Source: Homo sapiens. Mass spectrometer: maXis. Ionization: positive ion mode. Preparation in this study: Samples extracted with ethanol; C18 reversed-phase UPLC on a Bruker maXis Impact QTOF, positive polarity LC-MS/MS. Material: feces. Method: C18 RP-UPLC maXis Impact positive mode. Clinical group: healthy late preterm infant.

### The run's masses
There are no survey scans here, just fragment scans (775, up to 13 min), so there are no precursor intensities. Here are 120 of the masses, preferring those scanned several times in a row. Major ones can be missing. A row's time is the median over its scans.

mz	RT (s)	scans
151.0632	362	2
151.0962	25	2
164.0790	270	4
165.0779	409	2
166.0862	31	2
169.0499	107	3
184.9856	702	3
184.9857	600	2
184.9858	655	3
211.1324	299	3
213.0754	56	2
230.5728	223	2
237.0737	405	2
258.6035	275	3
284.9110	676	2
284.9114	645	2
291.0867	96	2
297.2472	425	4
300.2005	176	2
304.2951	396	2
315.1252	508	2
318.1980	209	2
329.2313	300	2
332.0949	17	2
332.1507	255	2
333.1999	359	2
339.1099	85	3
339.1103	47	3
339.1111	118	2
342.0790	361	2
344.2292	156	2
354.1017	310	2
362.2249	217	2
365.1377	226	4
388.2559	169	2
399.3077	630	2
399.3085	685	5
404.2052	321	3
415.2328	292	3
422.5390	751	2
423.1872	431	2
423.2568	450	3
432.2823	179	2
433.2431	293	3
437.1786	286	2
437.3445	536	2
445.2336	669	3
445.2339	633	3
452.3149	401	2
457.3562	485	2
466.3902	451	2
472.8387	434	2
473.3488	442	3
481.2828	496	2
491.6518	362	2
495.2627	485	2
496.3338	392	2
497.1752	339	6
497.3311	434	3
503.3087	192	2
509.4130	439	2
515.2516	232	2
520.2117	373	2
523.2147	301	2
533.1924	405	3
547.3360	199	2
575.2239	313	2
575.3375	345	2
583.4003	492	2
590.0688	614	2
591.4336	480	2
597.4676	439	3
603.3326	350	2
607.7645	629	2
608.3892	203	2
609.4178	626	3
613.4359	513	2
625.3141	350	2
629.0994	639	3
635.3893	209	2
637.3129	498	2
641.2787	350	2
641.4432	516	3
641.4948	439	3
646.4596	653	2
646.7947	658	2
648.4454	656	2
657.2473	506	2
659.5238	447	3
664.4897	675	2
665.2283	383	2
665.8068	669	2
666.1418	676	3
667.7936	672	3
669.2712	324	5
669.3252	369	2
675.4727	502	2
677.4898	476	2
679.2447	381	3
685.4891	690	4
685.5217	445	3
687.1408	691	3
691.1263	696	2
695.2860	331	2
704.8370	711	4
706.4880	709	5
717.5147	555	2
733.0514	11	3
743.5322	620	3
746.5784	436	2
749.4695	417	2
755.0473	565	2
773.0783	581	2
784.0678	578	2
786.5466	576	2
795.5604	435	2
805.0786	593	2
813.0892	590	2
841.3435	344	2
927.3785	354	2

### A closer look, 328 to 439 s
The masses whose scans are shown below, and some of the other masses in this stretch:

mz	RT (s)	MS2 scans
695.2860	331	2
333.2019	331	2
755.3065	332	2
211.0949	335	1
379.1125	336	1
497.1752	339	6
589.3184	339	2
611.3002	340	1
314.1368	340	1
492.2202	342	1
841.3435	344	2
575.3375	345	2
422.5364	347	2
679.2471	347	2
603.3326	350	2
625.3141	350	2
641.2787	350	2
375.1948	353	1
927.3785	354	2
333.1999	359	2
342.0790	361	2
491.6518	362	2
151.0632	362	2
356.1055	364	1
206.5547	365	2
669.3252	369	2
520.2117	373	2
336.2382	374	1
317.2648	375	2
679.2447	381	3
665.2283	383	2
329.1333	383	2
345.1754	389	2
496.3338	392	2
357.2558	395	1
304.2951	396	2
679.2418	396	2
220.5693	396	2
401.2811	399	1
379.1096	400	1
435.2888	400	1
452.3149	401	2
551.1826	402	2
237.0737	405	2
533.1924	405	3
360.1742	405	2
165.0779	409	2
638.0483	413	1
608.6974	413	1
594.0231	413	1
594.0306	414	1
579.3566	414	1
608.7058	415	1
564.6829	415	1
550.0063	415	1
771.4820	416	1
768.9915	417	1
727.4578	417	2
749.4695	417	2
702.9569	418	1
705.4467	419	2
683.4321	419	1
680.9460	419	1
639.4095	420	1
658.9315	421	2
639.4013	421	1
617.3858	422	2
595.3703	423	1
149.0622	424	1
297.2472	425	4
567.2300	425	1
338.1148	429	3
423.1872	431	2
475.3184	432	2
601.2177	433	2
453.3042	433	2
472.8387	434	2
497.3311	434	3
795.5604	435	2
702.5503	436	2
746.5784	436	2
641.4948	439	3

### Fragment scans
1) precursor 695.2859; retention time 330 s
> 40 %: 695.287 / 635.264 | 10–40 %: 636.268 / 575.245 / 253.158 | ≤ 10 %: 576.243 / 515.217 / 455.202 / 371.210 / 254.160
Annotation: Tentative composition C32H48NaO15+. Confidence 0.58.
Peak formulas, by exact mass: 371.210 C19H31O7+; 455.202 C24H32NaO7+; 515.217 C24H35O12+; 575.245 C28H40NaO11+; 635.264 C30H44NaO13+ loss of C2H4O2; 695.287 precursor

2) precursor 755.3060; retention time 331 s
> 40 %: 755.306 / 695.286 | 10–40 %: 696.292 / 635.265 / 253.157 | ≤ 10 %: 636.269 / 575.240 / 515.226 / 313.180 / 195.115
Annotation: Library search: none. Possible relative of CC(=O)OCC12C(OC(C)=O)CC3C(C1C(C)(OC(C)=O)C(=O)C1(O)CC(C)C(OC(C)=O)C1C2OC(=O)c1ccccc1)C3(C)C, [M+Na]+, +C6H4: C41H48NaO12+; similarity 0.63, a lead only. Formula: undetermined. Precursor loses C2H4O2 to 695.286, C6H12O6 to 575.240.

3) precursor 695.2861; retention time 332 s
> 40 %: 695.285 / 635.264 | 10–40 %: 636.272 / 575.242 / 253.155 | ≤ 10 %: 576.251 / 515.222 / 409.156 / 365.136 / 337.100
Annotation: Tentative composition C32H48NaO15+. Confidence 0.58.
Peak formulas, by exact mass: 253.155 C16H22NaO+; 409.156 C13H29O14+; 515.222 C26H36NaO9+; 635.264 C30H44NaO13+ loss of C2H4O2; 695.285 precursor

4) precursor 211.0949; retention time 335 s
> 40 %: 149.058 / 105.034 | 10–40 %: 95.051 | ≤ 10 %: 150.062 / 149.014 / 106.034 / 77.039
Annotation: Tentative composition C9H16NaO4+. The call may need more than this one scan. Confidence 0.55.
Peak formulas, by exact mass: 77.039 C6H5+; 105.034 C7H5O+; 149.058 C7H10NaO2+ loss of C2H6O2

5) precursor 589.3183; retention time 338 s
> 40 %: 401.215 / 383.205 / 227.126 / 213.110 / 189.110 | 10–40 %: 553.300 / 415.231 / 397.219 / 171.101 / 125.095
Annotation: Tentative composition C29H49O12+. This ion alone may not settle the call.

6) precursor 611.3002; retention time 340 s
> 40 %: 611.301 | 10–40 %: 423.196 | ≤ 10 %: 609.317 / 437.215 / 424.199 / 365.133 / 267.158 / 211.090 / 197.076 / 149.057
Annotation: Ion formula C29H48NaO12+; adduct and structure open. A better scan would help confirm this.

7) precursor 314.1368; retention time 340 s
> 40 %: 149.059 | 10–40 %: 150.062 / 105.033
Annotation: Tentative composition C18H20NO4+. A better scan would help confirm this.

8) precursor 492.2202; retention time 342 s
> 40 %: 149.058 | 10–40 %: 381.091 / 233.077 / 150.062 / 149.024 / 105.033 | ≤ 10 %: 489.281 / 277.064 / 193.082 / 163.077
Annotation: Tentative composition C25H34NO9+. This ion alone may not settle the call.

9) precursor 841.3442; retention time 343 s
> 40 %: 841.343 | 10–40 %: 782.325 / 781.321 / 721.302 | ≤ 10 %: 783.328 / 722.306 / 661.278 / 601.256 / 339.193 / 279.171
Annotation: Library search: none. Formula: undetermined. Precursor loses C2H4O2 to 781.321, C6H12O6 to 661.278.

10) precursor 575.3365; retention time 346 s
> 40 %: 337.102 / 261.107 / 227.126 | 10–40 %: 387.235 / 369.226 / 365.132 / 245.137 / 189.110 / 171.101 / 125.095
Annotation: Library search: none. Formula: undetermined.

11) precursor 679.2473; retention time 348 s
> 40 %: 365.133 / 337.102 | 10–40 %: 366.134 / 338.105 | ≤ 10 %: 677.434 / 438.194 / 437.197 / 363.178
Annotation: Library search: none. Formula: undetermined.

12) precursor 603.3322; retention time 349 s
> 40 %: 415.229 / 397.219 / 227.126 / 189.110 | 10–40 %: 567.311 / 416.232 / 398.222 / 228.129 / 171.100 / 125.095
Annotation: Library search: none. Formula: undetermined. Precursor loses 2 H2O to 567.311.

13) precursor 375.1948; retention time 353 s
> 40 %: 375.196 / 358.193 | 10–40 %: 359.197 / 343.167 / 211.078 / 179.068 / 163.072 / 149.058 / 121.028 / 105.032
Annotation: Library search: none. Ranked ion formulas (unconfirmed): C23H28NaO3+ 0.11. Precursor loses CH4O to 343.167.

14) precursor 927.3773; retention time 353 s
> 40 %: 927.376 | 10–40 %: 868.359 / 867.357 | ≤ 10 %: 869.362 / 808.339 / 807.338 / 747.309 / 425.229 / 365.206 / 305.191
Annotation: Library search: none. Formula: undetermined. Precursor loses C2H4O2 to 867.357, C6H12O6 to 747.309.

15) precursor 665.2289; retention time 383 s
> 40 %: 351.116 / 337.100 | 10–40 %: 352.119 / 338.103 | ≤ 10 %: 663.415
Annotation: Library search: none. Ranked ion formulas (unconfirmed): C28H41O18+ 0.30.

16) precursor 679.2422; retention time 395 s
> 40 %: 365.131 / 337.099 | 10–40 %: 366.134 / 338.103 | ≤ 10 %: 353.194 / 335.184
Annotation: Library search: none. Ranked ion formulas (unconfirmed): C36H39O13+ 0.20; C29H43O18+ 0.09.

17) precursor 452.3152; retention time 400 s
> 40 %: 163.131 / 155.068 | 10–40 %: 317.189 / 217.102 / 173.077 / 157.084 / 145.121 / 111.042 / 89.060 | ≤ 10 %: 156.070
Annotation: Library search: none. Formula: undetermined. By mass alone: 89.060 C4H9O2+. Commonly read as 89.060 (polyethylene glycol unit), though other structures fit.

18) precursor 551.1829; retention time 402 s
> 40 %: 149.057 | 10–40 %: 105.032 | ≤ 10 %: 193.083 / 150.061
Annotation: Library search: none. Ranked ion formulas (unconfirmed): C28H33NaO8P+ 0.12.

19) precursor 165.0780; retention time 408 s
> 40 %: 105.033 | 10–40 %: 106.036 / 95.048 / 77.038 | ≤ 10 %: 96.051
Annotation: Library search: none. Ranked ion formulas (unconfirmed): C7H9N4O+ 0.84.

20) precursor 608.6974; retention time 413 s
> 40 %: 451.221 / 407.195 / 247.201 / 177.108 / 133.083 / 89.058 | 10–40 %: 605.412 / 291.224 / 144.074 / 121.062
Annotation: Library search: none. Formula: undetermined.

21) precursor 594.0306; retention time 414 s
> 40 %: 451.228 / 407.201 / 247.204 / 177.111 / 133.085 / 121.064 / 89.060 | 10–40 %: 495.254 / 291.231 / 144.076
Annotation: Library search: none. Formula: undetermined. By mass alone: 144.076 C5H10N3O2+, 89.060 C4H9O2+. Commonly read as 89.060 (polyethylene glycol unit), though other structures fit.

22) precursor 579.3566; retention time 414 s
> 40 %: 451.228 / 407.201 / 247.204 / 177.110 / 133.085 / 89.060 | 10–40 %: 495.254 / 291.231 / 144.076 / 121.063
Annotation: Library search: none. Formula: undetermined. By mass alone: 144.076 C5H10N3O2+, 89.060 C4H9O2+. Commonly read as 89.060 (polyethylene glycol unit), though other structures fit.

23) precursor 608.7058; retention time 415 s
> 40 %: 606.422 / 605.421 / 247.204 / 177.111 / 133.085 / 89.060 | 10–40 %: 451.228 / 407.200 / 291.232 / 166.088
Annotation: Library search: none. Formula: undetermined. By mass alone: 89.060 C4H9O2+. Commonly read as 89.060 (polyethylene glycol unit), though other structures fit.

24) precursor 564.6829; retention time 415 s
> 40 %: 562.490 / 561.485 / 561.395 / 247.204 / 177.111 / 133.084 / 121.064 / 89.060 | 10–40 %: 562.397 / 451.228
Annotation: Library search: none. Formula: undetermined. By mass alone: 89.060 C4H9O2+. Commonly read as 89.060 (polyethylene glycol unit), though other structures fit.

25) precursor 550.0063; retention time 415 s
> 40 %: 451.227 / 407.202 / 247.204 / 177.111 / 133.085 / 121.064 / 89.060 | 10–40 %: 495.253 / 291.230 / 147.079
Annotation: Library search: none. Formula: undetermined. By mass alone: 89.060 C4H9O2+. Commonly read as 89.060 (polyethylene glycol unit), though other structures fit.

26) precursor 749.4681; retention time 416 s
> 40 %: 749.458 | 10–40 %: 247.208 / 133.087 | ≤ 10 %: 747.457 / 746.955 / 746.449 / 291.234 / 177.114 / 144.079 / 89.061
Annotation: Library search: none. Formula: undetermined. By mass alone: 89.061 C4H9O2+. Commonly read as 89.061 (polyethylene glycol unit), though other structures fit.

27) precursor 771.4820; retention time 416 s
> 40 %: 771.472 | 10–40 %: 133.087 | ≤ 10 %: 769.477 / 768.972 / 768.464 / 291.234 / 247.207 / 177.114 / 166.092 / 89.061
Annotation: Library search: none. Formula: undetermined. By mass alone: 89.061 C4H9O2+. Commonly read as 89.061 (polyethylene glycol unit), though other structures fit.

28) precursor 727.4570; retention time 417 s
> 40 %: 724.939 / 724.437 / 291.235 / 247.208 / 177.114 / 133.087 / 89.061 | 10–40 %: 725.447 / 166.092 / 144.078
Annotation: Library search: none. Formula: undetermined. By mass alone: 89.061 C4H9O2+. Commonly read as 89.061 (polyethylene glycol unit), though other structures fit.

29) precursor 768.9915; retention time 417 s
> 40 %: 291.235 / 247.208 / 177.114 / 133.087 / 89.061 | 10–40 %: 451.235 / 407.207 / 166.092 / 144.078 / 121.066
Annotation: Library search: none. Formula: undetermined. By mass alone: 89.061 C4H9O2+. Commonly read as 89.061 (polyethylene glycol unit), though other structures fit.

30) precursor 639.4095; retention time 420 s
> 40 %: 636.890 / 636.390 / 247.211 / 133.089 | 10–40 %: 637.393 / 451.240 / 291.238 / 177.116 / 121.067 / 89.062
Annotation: Tentative composition C33H60NaO10+. A better scan would help confirm this.

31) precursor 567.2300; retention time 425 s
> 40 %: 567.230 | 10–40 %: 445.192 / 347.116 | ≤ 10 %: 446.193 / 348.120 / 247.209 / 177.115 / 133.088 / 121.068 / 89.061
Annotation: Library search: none. Formula: undetermined. By mass alone: 89.061 C4H9O2+. Commonly read as 89.061 (polyethylene glycol unit), though other structures fit.

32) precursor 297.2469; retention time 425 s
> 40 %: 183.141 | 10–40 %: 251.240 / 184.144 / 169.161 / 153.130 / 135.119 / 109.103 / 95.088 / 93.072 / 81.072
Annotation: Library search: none. Formula: undetermined. Precursor loses CH2O2 to 251.240.

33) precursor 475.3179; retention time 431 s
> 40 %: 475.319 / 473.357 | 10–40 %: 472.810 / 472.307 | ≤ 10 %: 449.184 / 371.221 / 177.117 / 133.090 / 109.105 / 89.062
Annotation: Tentative composition C27H43N2O5+. The call may need more than this one scan. Much of the strong signal is not assigned to this ion.

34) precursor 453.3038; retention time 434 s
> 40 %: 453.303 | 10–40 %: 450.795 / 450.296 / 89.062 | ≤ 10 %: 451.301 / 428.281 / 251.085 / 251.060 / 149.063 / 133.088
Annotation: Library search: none. Formula: undetermined.

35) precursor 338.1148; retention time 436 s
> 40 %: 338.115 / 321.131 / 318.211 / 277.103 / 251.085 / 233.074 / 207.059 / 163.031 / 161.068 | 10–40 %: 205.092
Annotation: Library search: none. Ranked ion formulas (unconfirmed): C16H18F2N3OS+ 0.86. If right, neutral C16H17F2N3OS, [M+H]+. Assuming C16H18F2N3OS+: assigned ions: 233.074 C12H13N2OS+, 207.059 C10H11N2OS+, 163.031 C8H4FN2O+.

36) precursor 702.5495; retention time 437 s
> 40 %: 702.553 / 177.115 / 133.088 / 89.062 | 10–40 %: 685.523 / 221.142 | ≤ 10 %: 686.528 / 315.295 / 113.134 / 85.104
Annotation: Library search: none. Formula: undetermined. Precursor loses NH3 to 685.523. By mass alone: 113.134 C8H17+.

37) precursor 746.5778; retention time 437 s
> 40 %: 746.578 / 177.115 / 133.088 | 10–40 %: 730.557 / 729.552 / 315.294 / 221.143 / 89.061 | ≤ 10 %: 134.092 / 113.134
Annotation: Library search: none. Ranked ion formulas (unconfirmed): C41H80NO10+ 0.54. Assuming C41H80NO10+: fragments: 729.552 C41H77O10+, 113.134 C8H17+. Precursor loses NH3 to 729.552.

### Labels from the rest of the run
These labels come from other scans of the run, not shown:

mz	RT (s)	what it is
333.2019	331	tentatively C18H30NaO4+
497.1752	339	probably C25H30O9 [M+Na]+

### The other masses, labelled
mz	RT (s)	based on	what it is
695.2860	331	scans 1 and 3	tentatively C32H48NaO15+
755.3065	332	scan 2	unlabelled
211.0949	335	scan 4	tentatively C9H16NaO4+
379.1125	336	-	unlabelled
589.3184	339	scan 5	tentatively C29H49O12+
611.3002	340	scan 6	probably C29H48NaO12+
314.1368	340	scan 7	tentatively C18H20NO4+
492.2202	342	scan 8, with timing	probably [M+NH4]+ of the molecule that gives 497.1752 (C25H30O9)
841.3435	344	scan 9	unlabelled
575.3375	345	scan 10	unlabelled
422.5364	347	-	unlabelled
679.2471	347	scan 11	unlabelled
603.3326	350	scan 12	unlabelled
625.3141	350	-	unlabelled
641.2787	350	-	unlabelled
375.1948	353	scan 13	unlabelled
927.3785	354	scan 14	unlabelled
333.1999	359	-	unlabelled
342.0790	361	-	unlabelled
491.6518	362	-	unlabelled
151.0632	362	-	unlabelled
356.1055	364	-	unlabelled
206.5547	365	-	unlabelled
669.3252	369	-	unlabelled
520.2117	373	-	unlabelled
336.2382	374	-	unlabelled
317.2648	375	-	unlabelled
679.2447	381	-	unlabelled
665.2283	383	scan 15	unlabelled
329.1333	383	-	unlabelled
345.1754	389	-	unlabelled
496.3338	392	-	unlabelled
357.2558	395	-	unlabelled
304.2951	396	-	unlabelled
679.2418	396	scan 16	unlabelled
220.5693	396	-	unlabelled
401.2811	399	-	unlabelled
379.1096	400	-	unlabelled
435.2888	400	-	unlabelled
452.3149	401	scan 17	unlabelled
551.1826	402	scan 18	unlabelled
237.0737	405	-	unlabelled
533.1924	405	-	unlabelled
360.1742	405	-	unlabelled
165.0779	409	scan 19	unlabelled
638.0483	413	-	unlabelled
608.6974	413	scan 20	unlabelled
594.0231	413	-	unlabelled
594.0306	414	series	likely a PEG-type polymer or detergent, in a series with steps of C2H4O
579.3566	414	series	likely a PEG-type polymer or detergent, in a series with steps of C2H4O
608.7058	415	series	likely a PEG-type polymer or detergent, in a series with steps of C2H4O
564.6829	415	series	likely a PEG-type polymer or detergent, in a series with steps of C2H4O
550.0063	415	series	likely a PEG-type polymer or detergent, in a series with steps of C2H4O
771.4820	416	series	likely a PEG-type polymer or detergent, in a series with steps of C2H4O
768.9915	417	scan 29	unlabelled
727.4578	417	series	likely a PEG-type polymer or detergent, in a series with steps of C2H4O
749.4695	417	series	likely a PEG-type polymer or detergent, in a series with steps of C2H4O
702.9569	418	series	likely a PEG-type polymer or detergent, in a series with steps of C2H4O
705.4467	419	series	likely a PEG-type polymer or detergent, in a series with steps of C2H4O
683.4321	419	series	likely a PEG-type polymer or detergent, in a series with steps of C2H4O
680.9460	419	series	likely a PEG-type polymer or detergent, in a series with steps of C2H4O
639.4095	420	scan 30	tentatively C33H60NaO10+
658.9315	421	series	likely a PEG-type polymer or detergent, in a series with steps of C2H4O
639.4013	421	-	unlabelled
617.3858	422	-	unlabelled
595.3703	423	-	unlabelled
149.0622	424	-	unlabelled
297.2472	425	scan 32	unlabelled
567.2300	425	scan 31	unlabelled
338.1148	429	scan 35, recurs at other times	unlabelled (perhaps background, or a peak's tail)
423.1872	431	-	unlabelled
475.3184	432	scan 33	tentatively C27H43N2O5+ (the spectrum may be mixed)
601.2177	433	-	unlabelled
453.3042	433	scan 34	unlabelled
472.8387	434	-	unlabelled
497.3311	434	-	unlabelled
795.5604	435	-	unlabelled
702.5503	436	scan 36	unlabelled
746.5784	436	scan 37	unlabelled
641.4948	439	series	likely a PEG-type polymer or detergent, in a series with steps of C2H4O

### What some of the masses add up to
- At 339 s, 2 masses probably come from one molecule, C25H30O9: 497.1752 [M+Na]+ and 492.2202 [M+NH4]+.